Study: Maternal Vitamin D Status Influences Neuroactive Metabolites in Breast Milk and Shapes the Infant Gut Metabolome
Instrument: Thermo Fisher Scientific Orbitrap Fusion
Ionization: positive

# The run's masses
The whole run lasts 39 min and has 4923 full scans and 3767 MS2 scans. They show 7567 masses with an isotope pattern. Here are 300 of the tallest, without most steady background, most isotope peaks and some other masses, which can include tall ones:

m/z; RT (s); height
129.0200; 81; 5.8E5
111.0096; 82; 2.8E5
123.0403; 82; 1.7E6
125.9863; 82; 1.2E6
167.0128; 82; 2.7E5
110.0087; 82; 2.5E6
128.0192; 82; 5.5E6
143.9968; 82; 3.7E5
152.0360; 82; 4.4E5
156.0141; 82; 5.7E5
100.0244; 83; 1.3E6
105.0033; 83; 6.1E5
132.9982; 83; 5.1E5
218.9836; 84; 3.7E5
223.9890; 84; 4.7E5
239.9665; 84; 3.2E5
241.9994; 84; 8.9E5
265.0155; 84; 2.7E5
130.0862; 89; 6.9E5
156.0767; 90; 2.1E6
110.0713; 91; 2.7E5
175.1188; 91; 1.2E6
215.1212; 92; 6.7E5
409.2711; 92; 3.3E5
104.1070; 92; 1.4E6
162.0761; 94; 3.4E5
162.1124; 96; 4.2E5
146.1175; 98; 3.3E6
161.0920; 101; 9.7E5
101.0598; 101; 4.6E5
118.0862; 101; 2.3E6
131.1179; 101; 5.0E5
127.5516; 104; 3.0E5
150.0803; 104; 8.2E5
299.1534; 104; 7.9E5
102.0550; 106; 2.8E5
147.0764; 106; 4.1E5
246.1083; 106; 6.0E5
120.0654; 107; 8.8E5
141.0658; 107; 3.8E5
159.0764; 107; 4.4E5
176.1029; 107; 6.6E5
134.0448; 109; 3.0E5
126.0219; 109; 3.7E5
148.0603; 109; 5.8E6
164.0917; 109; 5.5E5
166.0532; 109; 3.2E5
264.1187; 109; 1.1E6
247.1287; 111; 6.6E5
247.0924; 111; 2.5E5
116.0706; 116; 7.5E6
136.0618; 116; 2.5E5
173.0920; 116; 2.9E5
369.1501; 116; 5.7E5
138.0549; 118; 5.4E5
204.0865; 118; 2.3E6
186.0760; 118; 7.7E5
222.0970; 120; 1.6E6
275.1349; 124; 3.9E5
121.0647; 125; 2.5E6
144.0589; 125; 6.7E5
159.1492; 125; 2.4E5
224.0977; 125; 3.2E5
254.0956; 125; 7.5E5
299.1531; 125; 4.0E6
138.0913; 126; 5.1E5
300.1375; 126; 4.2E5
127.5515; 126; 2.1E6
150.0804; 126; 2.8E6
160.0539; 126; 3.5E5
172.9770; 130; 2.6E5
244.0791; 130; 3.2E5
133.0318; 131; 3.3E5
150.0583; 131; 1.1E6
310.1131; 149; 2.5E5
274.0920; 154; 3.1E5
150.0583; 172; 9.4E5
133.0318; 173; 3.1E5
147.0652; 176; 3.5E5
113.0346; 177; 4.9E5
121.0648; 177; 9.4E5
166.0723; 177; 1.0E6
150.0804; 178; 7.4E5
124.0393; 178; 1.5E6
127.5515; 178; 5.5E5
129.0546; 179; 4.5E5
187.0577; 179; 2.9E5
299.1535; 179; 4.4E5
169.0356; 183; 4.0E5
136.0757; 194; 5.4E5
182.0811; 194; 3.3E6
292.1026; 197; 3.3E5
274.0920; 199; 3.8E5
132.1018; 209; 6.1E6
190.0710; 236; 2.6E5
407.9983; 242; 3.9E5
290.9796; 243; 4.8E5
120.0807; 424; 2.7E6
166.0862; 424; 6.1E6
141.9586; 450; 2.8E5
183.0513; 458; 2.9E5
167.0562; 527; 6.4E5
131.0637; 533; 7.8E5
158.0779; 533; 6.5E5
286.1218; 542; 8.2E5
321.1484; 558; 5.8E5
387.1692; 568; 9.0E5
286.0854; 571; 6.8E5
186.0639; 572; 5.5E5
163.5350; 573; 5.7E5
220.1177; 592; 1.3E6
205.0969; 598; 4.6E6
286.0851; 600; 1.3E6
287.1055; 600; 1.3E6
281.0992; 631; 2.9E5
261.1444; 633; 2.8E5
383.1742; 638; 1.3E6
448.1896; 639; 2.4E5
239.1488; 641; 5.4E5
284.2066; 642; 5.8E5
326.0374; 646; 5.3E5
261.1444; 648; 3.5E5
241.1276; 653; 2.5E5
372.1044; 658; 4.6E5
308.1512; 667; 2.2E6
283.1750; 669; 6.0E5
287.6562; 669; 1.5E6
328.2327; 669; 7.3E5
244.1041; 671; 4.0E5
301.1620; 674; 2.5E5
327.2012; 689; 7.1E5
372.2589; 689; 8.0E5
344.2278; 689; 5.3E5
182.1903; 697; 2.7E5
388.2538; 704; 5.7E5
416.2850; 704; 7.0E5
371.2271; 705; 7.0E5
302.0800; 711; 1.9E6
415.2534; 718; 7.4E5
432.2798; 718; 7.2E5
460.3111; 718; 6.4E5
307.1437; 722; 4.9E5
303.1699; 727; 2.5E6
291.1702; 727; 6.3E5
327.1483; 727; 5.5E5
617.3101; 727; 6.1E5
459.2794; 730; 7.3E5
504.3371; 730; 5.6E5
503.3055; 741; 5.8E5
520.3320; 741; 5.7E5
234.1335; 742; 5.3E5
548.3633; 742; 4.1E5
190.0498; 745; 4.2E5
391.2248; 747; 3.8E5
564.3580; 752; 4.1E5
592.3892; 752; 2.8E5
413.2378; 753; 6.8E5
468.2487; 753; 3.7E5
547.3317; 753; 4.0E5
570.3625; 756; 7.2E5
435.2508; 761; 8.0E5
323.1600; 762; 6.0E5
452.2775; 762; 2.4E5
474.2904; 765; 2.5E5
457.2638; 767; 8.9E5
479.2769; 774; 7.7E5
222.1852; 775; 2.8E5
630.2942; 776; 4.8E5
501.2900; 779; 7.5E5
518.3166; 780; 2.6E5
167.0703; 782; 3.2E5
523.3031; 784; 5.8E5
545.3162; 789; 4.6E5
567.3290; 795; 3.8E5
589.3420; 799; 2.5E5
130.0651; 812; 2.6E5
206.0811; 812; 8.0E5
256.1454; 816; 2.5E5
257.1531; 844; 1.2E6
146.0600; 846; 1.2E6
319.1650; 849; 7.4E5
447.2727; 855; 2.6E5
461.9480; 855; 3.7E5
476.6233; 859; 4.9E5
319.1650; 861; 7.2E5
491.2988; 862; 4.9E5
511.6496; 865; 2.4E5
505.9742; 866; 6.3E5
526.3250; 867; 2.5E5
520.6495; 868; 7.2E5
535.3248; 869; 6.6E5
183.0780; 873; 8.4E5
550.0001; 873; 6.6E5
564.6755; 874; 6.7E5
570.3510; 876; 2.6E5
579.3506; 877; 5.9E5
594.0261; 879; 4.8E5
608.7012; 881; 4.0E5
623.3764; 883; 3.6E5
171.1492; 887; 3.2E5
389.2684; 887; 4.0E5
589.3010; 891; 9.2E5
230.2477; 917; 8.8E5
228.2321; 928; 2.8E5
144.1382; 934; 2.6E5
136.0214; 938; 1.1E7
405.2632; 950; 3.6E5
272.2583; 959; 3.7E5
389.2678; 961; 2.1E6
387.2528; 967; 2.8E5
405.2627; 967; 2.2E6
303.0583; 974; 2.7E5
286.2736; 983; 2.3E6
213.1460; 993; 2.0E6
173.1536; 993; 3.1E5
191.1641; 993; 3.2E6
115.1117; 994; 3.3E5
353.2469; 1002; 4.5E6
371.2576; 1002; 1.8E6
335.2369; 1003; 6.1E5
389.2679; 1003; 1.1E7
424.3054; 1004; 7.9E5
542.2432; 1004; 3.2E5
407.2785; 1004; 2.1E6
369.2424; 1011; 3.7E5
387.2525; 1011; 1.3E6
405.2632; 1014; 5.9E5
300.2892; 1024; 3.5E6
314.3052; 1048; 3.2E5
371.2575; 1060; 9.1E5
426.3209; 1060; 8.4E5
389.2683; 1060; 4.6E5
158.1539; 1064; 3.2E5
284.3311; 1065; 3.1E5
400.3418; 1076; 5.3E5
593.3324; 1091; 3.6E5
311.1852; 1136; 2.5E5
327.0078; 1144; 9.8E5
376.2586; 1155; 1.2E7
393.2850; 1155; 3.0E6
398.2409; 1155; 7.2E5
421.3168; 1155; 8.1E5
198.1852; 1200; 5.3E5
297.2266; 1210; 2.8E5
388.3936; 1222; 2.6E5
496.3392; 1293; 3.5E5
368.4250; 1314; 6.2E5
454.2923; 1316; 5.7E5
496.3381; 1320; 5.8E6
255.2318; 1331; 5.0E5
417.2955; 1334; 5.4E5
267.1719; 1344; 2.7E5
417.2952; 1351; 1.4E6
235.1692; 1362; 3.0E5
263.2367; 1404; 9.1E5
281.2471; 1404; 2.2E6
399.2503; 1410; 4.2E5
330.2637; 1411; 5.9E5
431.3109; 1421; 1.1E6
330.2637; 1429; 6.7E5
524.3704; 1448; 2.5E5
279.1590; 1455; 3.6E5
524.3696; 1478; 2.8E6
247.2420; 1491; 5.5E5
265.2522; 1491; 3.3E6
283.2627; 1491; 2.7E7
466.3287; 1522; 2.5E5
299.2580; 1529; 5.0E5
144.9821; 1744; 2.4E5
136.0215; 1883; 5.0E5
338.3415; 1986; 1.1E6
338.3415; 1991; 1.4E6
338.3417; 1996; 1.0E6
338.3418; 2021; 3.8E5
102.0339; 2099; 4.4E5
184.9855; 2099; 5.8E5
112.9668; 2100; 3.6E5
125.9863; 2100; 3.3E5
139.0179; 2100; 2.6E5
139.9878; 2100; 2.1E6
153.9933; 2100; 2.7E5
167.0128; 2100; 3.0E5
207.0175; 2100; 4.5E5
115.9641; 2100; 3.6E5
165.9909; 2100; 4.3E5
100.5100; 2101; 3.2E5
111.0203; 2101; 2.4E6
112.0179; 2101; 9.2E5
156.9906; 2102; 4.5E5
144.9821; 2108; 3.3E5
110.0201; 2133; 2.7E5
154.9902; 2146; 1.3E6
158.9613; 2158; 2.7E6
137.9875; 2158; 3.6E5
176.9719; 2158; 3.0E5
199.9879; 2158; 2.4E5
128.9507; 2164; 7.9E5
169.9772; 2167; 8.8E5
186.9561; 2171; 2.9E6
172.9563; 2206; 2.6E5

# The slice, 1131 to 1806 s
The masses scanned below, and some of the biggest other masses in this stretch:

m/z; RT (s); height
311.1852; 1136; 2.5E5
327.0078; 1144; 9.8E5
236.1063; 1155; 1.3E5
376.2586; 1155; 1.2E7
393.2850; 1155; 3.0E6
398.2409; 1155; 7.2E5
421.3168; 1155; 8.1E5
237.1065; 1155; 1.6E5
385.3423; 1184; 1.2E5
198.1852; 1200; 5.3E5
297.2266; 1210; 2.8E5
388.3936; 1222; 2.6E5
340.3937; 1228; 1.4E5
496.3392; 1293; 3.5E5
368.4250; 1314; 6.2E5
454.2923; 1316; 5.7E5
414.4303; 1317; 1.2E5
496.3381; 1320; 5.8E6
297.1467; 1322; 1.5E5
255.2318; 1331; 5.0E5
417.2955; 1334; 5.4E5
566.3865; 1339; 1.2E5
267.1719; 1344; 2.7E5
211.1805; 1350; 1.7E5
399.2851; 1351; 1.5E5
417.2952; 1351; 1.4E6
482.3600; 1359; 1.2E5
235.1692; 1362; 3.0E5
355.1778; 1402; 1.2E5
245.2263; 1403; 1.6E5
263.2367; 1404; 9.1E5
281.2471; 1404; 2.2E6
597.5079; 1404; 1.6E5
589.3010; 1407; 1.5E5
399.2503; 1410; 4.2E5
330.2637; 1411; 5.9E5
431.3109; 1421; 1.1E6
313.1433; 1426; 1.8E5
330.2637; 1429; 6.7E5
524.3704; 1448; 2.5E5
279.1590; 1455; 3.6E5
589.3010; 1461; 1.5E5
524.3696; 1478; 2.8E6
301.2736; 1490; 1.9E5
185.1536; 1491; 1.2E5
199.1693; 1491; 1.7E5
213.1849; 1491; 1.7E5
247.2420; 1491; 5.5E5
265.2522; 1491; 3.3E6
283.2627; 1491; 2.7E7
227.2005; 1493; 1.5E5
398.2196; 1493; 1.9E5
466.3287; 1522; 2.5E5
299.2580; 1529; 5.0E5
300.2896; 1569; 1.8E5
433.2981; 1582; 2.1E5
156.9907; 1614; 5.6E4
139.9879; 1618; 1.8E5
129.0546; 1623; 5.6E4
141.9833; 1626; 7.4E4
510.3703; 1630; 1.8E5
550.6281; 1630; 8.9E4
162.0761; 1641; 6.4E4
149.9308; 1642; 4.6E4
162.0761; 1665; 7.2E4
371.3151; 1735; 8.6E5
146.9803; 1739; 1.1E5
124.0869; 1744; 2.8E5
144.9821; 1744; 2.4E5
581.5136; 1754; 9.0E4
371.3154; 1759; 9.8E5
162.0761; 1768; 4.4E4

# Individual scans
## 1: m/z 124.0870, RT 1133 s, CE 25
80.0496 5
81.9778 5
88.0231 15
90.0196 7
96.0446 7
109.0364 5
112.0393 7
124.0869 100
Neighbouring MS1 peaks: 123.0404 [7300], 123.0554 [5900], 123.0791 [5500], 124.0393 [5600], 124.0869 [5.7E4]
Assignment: Tentative composition C6H10N3+. The call may need more than this one scan.

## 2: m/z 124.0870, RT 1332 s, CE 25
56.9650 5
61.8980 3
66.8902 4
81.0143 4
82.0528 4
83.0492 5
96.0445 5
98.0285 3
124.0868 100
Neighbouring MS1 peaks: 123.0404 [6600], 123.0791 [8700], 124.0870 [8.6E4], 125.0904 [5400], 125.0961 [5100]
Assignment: Tentative composition C6H10N3+. This scan alone may not settle the call.

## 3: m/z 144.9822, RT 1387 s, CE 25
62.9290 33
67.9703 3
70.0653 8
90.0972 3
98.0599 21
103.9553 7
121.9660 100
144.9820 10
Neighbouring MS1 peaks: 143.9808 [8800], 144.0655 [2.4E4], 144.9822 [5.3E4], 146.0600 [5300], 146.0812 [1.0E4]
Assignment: Reads as inorganic or metal-containing ion.

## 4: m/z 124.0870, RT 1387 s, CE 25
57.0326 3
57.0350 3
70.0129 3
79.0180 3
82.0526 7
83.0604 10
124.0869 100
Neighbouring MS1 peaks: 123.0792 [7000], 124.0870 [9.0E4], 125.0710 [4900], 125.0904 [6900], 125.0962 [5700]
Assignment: Composition C6H10N3+; not identified further.
Peak assignments:
  83.0604: C4H7N2+
  124.0869: C6H10N3+ precursor

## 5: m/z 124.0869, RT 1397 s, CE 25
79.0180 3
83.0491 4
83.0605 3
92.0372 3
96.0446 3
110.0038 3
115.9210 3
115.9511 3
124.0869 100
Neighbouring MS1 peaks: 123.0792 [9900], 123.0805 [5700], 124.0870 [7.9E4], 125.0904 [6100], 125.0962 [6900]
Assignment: Tentative composition C6H10N3+.

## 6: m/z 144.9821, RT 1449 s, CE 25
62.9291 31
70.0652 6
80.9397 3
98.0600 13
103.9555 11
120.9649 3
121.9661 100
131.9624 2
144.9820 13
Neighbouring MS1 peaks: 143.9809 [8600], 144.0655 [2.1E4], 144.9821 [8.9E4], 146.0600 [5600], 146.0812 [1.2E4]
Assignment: Reads as inorganic or metal-containing ion.

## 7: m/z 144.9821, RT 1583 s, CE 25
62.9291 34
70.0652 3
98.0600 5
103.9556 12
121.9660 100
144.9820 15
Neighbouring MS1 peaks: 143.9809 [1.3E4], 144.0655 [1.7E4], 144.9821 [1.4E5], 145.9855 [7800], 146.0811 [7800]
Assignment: Reads as inorganic or metal-containing ion.

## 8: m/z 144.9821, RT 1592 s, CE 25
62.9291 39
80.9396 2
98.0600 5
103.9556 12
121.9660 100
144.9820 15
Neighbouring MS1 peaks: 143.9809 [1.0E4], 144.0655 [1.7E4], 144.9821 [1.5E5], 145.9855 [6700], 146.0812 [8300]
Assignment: Reads as inorganic or metal-containing ion.

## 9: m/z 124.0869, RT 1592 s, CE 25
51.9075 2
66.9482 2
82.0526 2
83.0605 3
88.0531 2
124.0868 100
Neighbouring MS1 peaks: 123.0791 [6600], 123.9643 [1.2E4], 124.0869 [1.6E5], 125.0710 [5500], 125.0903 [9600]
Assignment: Composition C6H10N3+; not identified further.

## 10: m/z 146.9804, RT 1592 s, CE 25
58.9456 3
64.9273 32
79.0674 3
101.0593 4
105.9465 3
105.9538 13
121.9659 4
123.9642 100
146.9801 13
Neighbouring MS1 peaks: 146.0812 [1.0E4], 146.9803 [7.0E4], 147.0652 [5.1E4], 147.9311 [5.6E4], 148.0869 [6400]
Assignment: Probably not a sample metabolite as such: magnesium adduct ion, MgC2H4N2O2Cl+.

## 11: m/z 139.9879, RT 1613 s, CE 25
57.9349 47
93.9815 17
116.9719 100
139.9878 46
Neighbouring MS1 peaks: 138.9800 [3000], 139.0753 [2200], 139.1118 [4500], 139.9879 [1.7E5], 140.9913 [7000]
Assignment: Reads as inorganic or metal-containing ion. This scan alone may not settle the call.

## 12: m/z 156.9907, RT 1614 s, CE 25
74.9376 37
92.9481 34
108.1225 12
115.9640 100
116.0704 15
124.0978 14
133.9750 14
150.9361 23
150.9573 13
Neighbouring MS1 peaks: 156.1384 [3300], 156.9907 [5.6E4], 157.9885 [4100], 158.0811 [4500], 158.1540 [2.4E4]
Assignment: Reads as inorganic or metal-containing ion.

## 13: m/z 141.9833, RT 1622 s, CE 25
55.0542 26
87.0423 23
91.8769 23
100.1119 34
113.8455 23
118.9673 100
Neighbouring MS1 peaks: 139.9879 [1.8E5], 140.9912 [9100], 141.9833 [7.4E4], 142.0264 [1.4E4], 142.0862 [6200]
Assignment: Unassigned.

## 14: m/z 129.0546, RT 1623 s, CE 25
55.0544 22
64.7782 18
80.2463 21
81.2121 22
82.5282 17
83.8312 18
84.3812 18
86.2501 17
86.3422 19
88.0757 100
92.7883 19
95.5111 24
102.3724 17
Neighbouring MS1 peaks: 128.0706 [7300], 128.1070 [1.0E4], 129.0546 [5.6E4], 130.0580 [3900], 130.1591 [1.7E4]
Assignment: Composition C6H9O3+; not identified further. This scan alone may not settle the call. Much of the strong signal is not assigned to this ion.

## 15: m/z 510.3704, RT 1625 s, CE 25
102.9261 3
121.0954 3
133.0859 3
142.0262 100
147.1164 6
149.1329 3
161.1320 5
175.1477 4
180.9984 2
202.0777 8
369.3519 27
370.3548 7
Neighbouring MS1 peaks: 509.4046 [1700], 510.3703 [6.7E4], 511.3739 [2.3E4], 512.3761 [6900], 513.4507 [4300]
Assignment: [M+H]+ of C29H52NO4P; probably CC(C)CCCC(C)C1CCC2C3CC=C4CC(OP(=O)(O)OCCN)CCC4(C)C3CCC12C or a near isomer.
Ranked candidates for C29H52NO4P [M+H]+:
  0.35 CC(C)CCCC(C)C1CCC2C3CC=C4CC(OP(=O)(O)OCCN)CCC4(C)C3CCC12C
  0.65 not listed
Peak assignments:
  142.0262: C2H9NO4P+
  147.1164: C11H15+
  161.1320: C12H17+
  369.3519: C27H45+

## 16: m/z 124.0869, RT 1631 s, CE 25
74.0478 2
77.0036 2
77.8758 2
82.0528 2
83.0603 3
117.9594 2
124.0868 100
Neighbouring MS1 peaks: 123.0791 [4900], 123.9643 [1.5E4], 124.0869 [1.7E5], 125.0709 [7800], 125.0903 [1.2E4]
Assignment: Composition C6H10N3+; not identified further.

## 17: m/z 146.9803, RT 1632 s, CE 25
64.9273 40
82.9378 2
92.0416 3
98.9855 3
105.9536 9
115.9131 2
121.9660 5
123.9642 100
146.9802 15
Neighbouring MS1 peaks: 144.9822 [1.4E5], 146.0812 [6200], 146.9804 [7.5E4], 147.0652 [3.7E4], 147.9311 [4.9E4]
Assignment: Reads as inorganic or metal-containing ion.

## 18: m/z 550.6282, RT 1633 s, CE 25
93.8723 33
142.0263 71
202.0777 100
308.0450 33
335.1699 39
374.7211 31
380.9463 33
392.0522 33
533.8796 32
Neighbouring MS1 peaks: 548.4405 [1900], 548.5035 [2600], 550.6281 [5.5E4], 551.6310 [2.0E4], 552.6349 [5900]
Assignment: Tentative composition C38H80N+. Much of the strong signal is not assigned to this ion.

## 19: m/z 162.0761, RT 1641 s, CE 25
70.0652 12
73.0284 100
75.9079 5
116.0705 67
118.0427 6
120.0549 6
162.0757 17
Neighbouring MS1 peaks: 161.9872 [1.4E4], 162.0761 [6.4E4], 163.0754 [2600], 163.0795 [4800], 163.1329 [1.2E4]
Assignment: Composition C6H12NO4+; not identified further.
Peak assignments:
  70.0652: C4H8N+
  73.0284: C3H5O2+
  116.0705: C5H10NO2+
  162.0757: C6H12NO4+ precursor

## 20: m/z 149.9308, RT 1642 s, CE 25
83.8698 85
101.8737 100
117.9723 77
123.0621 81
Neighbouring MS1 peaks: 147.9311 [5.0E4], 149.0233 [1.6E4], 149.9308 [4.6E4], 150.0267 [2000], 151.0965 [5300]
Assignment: Reads as inorganic or metal-containing ion.

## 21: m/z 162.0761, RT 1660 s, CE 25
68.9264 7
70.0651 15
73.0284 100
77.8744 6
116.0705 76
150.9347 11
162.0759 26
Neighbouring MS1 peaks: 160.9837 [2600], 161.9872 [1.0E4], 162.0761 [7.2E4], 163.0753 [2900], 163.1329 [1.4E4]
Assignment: Composition C6H12NO4+; not identified further.
Peak assignments:
  70.0651: C4H8N+
  73.0284: C3H5O2+
  116.0705: C5H10NO2+
  162.0759: C6H12NO4+ precursor

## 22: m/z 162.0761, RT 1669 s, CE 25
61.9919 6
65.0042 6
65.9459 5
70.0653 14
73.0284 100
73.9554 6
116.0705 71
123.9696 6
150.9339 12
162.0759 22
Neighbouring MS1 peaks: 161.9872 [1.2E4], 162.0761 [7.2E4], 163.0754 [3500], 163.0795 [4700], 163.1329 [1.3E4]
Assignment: Composition C6H12NO4+; not identified further.
Peak assignments:
  70.0653: C4H8N+
  73.0284: C3H5O2+
  116.0705: C5H10NO2+
  162.0759: C6H12NO4+ precursor

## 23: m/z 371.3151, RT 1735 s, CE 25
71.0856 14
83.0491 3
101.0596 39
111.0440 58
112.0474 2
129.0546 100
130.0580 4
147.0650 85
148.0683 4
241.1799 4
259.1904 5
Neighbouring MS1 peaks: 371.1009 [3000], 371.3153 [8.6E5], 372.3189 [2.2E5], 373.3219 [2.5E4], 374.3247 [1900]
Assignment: C22H42O4, seen as [M+H]+. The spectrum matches Di(2-ethylhexyl) adipate, CCCCC(CC)COC(=O)CCCCC(=O)OCC(CC)CCCC (MSI level 2).
Peak assignments:
  71.0856: C5H11+
  83.0491: C5H7O+
  101.0596: C5H9O2+
  111.0440: C6H7O2+
  129.0546: C6H9O3+
  147.0650: C6H11O4+
  241.1799: C14H25O3+ (*C(=O)CCCCC(=O)OCC(CC)CCCC)
  259.1904: C14H27O4+ (*OC(=O)CCCCC(=O)OCC(CC)CCCC)

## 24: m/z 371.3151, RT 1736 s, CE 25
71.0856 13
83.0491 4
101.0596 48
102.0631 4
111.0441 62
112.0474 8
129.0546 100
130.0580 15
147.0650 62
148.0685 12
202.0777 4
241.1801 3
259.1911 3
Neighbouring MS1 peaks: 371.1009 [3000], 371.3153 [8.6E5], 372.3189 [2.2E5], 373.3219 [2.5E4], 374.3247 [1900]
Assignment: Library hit: Di(2-ethylhexyl) adipate; C22H42O4; [M+H]+; C(=O)(CCCCC(=O)OCC(CC)CCCC)OCC(CC)CCCC.
Peak assignments:
  71.0856: C5H11+
  83.0491: C5H7O+
  101.0596: C5H9O2+
  111.0441: C6H7O2+
  129.0546: C6H9O3+
  147.0650: C6H11O4+
  241.1801: C14H25O3+ (*C(=O)CCCCC(=O)OCC(CC)CCCC)
  259.1911: C14H27O4+ (*OC(=O)CCCCC(=O)OCC(CC)CCCC)

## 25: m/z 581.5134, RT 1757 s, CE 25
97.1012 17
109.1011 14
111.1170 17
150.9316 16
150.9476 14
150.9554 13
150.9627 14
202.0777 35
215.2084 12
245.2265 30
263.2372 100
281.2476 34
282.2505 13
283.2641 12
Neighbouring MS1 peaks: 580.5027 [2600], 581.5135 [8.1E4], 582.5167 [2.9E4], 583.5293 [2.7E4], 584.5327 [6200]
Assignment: Tentative composition C36H69O5+.
Peak assignments:
  97.1012: C7H13+
  109.1011: C8H13+
  111.1170: C8H15+
  245.2265: C18H29+
  263.2372: C18H31O+
  281.2476: C18H33O2+
  283.2641: C18H35O2+

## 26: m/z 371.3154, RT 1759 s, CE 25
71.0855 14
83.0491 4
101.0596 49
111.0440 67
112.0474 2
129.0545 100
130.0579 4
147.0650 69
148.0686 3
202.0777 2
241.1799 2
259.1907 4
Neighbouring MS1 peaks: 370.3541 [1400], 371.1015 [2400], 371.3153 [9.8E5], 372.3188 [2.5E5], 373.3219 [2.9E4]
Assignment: Di(2-ethylhexyl) adipate, C22H42O4, [M+H]+, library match (level 2). SMILES CCCCC(CC)COC(=O)CCCCC(=O)OCC(CC)CCCC.
Peak assignments:
  71.0855: C5H11+
  83.0491: C5H7O+
  101.0596: C5H9O2+
  111.0440: C6H7O2+
  129.0545: C6H9O3+
  147.0650: C6H11O4+
  241.1799: C14H25O3+ (*C(=O)CCCCC(=O)OCC(CC)CCCC)
  259.1907: C14H27O4+ (*OC(=O)CCCCC(=O)OCC(CC)CCCC)

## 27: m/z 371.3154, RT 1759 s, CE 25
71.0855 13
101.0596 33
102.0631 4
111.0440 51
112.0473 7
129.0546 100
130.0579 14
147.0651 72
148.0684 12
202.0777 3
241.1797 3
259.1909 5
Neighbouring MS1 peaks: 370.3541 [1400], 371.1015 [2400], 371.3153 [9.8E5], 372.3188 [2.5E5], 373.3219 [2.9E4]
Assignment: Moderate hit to Di(2-ethylhexyl) adipate, CCCCC(CC)COC(=O)CCCCC(=O)OCC(CC)CCCC; C22H42O4 as [M+H]+. The formula is firmer than the structure.
Peak assignments:
  71.0855: C5H11+
  101.0596: C5H9O2+
  111.0440: C6H7O2+
  129.0546: C6H9O3+
  147.0651: C6H11O4+
  241.1797: C14H25O3+
  259.1909: C14H27O4+

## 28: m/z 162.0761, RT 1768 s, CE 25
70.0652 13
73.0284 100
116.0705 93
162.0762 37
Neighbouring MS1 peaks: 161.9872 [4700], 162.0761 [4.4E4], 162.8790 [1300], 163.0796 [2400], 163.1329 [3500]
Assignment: Composition C6H12NO4+; not identified further.
Peak assignments:
  70.0652: C4H8N+
  73.0284: C3H5O2+
  116.0705: C5H10NO2+
  162.0762: C6H12NO4+ precursor

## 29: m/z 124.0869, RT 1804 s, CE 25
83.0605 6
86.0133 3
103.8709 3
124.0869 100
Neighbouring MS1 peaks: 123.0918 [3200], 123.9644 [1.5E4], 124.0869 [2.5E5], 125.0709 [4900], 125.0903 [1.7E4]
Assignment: Composition C6H10N3+; not identified further.
Peak assignments:
  83.0605: C4H7N2+
  124.0869: C6H10N3+ precursor

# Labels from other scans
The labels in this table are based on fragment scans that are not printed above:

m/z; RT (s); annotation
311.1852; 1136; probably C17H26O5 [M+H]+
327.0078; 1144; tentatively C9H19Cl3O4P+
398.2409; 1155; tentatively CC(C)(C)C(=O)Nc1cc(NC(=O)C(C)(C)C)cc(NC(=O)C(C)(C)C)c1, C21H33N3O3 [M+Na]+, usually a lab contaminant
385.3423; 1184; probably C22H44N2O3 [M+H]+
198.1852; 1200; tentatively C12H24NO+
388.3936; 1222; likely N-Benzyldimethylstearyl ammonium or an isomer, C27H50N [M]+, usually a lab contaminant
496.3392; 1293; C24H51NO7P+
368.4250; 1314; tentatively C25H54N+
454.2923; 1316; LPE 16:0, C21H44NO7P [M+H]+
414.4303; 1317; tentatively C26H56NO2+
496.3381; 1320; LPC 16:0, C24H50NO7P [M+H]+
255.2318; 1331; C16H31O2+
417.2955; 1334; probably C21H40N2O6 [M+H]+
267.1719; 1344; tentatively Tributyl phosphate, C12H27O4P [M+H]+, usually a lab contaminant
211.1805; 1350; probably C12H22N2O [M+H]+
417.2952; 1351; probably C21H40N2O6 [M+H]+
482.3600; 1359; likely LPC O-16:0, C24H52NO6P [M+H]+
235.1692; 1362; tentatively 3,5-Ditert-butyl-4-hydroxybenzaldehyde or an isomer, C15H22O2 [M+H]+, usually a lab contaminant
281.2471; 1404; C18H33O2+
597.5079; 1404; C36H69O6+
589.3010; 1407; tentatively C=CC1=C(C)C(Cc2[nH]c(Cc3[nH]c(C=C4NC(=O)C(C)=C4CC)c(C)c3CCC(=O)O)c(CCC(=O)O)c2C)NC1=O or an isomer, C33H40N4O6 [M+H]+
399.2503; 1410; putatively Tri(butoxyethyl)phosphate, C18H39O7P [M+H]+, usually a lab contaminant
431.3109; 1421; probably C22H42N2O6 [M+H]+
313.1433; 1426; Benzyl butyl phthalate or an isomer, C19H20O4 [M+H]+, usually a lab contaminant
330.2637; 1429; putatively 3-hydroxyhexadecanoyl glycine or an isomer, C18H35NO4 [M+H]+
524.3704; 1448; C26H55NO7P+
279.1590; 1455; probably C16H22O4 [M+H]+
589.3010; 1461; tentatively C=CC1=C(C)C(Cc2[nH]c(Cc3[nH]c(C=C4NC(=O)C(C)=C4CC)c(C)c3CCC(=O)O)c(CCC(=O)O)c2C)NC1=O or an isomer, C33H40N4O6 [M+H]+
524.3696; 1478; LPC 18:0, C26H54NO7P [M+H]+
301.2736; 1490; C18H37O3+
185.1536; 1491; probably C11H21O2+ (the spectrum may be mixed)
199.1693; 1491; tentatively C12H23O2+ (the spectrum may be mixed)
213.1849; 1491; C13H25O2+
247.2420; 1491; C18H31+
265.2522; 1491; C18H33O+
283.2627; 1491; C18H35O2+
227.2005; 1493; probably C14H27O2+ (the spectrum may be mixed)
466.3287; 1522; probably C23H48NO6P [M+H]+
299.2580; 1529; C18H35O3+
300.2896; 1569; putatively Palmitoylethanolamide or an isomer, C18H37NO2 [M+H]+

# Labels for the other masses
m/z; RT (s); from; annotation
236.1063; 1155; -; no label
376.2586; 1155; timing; probably [M+H]+ of the molecule that gives 398.2409 (C21H33N3O3), usually a lab contaminant
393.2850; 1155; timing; probably [M+NH4]+ of the molecule that gives 398.2409 (C21H33N3O3), usually a lab contaminant
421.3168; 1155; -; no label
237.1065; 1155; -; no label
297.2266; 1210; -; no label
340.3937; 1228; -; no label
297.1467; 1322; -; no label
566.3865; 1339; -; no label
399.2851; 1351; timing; probably [M+H-H2O]+ of the molecule that gives 417.2952 (C21H40N2O6)
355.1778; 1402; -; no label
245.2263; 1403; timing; probably [M+H-2H2O]+ of the molecule that gives 281.2471 (C18H32O2)
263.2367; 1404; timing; probably [M+H-H2O]+ of the molecule that gives 281.2471 (C18H32O2)
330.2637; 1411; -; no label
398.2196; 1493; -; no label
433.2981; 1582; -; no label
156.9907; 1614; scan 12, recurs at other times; probably an inorganic or metal-containing ion (perhaps background, or a peak's tail)
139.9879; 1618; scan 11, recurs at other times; probably an inorganic or metal-containing ion (perhaps background, or a peak's tail)
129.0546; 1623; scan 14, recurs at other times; probably C6H9O3+ (the spectrum may be mixed) (perhaps background, or a peak's tail)
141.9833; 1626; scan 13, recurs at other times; no label (perhaps background, or a peak's tail)
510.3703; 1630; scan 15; likely CC(C)CCCC(C)C1CCC2C3CC=C4CC(OP(=O)(O)OCCN)CCC4(C)C3CCC12C or an isomer, C29H52NO4P [M+H]+
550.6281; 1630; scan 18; tentatively C38H80N+ (the spectrum may be mixed)
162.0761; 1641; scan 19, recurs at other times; C6H12NO4+ (perhaps background, or a peak's tail)
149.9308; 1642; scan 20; probably an inorganic or metal-containing ion
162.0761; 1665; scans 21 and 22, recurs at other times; C6H12NO4+ (perhaps background, or a peak's tail)
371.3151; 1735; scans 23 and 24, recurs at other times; putatively Di(2-ethylhexyl) adipate, C22H42O4 [M+H]+, usually a lab contaminant (perhaps background, or a peak's tail)
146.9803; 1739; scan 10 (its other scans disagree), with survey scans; probably an isotope peak of 144.9821
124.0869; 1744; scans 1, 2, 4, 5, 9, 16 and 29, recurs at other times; tentatively C6H10N3+ (perhaps background, or a peak's tail)
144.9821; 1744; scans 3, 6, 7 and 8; probably an inorganic or metal-containing ion
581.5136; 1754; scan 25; tentatively C36H69O5+
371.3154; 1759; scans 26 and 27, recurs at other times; putatively Di(2-ethylhexyl) adipate, C22H42O4 [M+H]+, usually a lab contaminant (perhaps background, or a peak's tail)
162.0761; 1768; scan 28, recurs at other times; C6H12NO4+ (perhaps background, or a peak's tail)

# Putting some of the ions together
- At 1155 s, 3 masses probably come from one molecule, tentatively CC(C)(C)C(=O)Nc1cc(NC(=O)C(C)(C)C)cc(NC(=O)C(C)(C)C)c1 (C21H33N3O3), usually a lab contaminant: 398.2409 [M+Na]+, 376.2586 [M+H]+ and 393.2850 [M+NH4]+.
- At 1351 s, 2 masses probably come from one molecule, C21H40N2O6: 417.2952 [M+H]+ and 399.2851 [M+H-H2O]+.
- At 1404 s, 3 masses probably come from one molecule, C18H32O2: 281.2471 [M+H]+, 263.2367 [M+H-H2O]+ and 245.2263 [M+H-2H2O]+.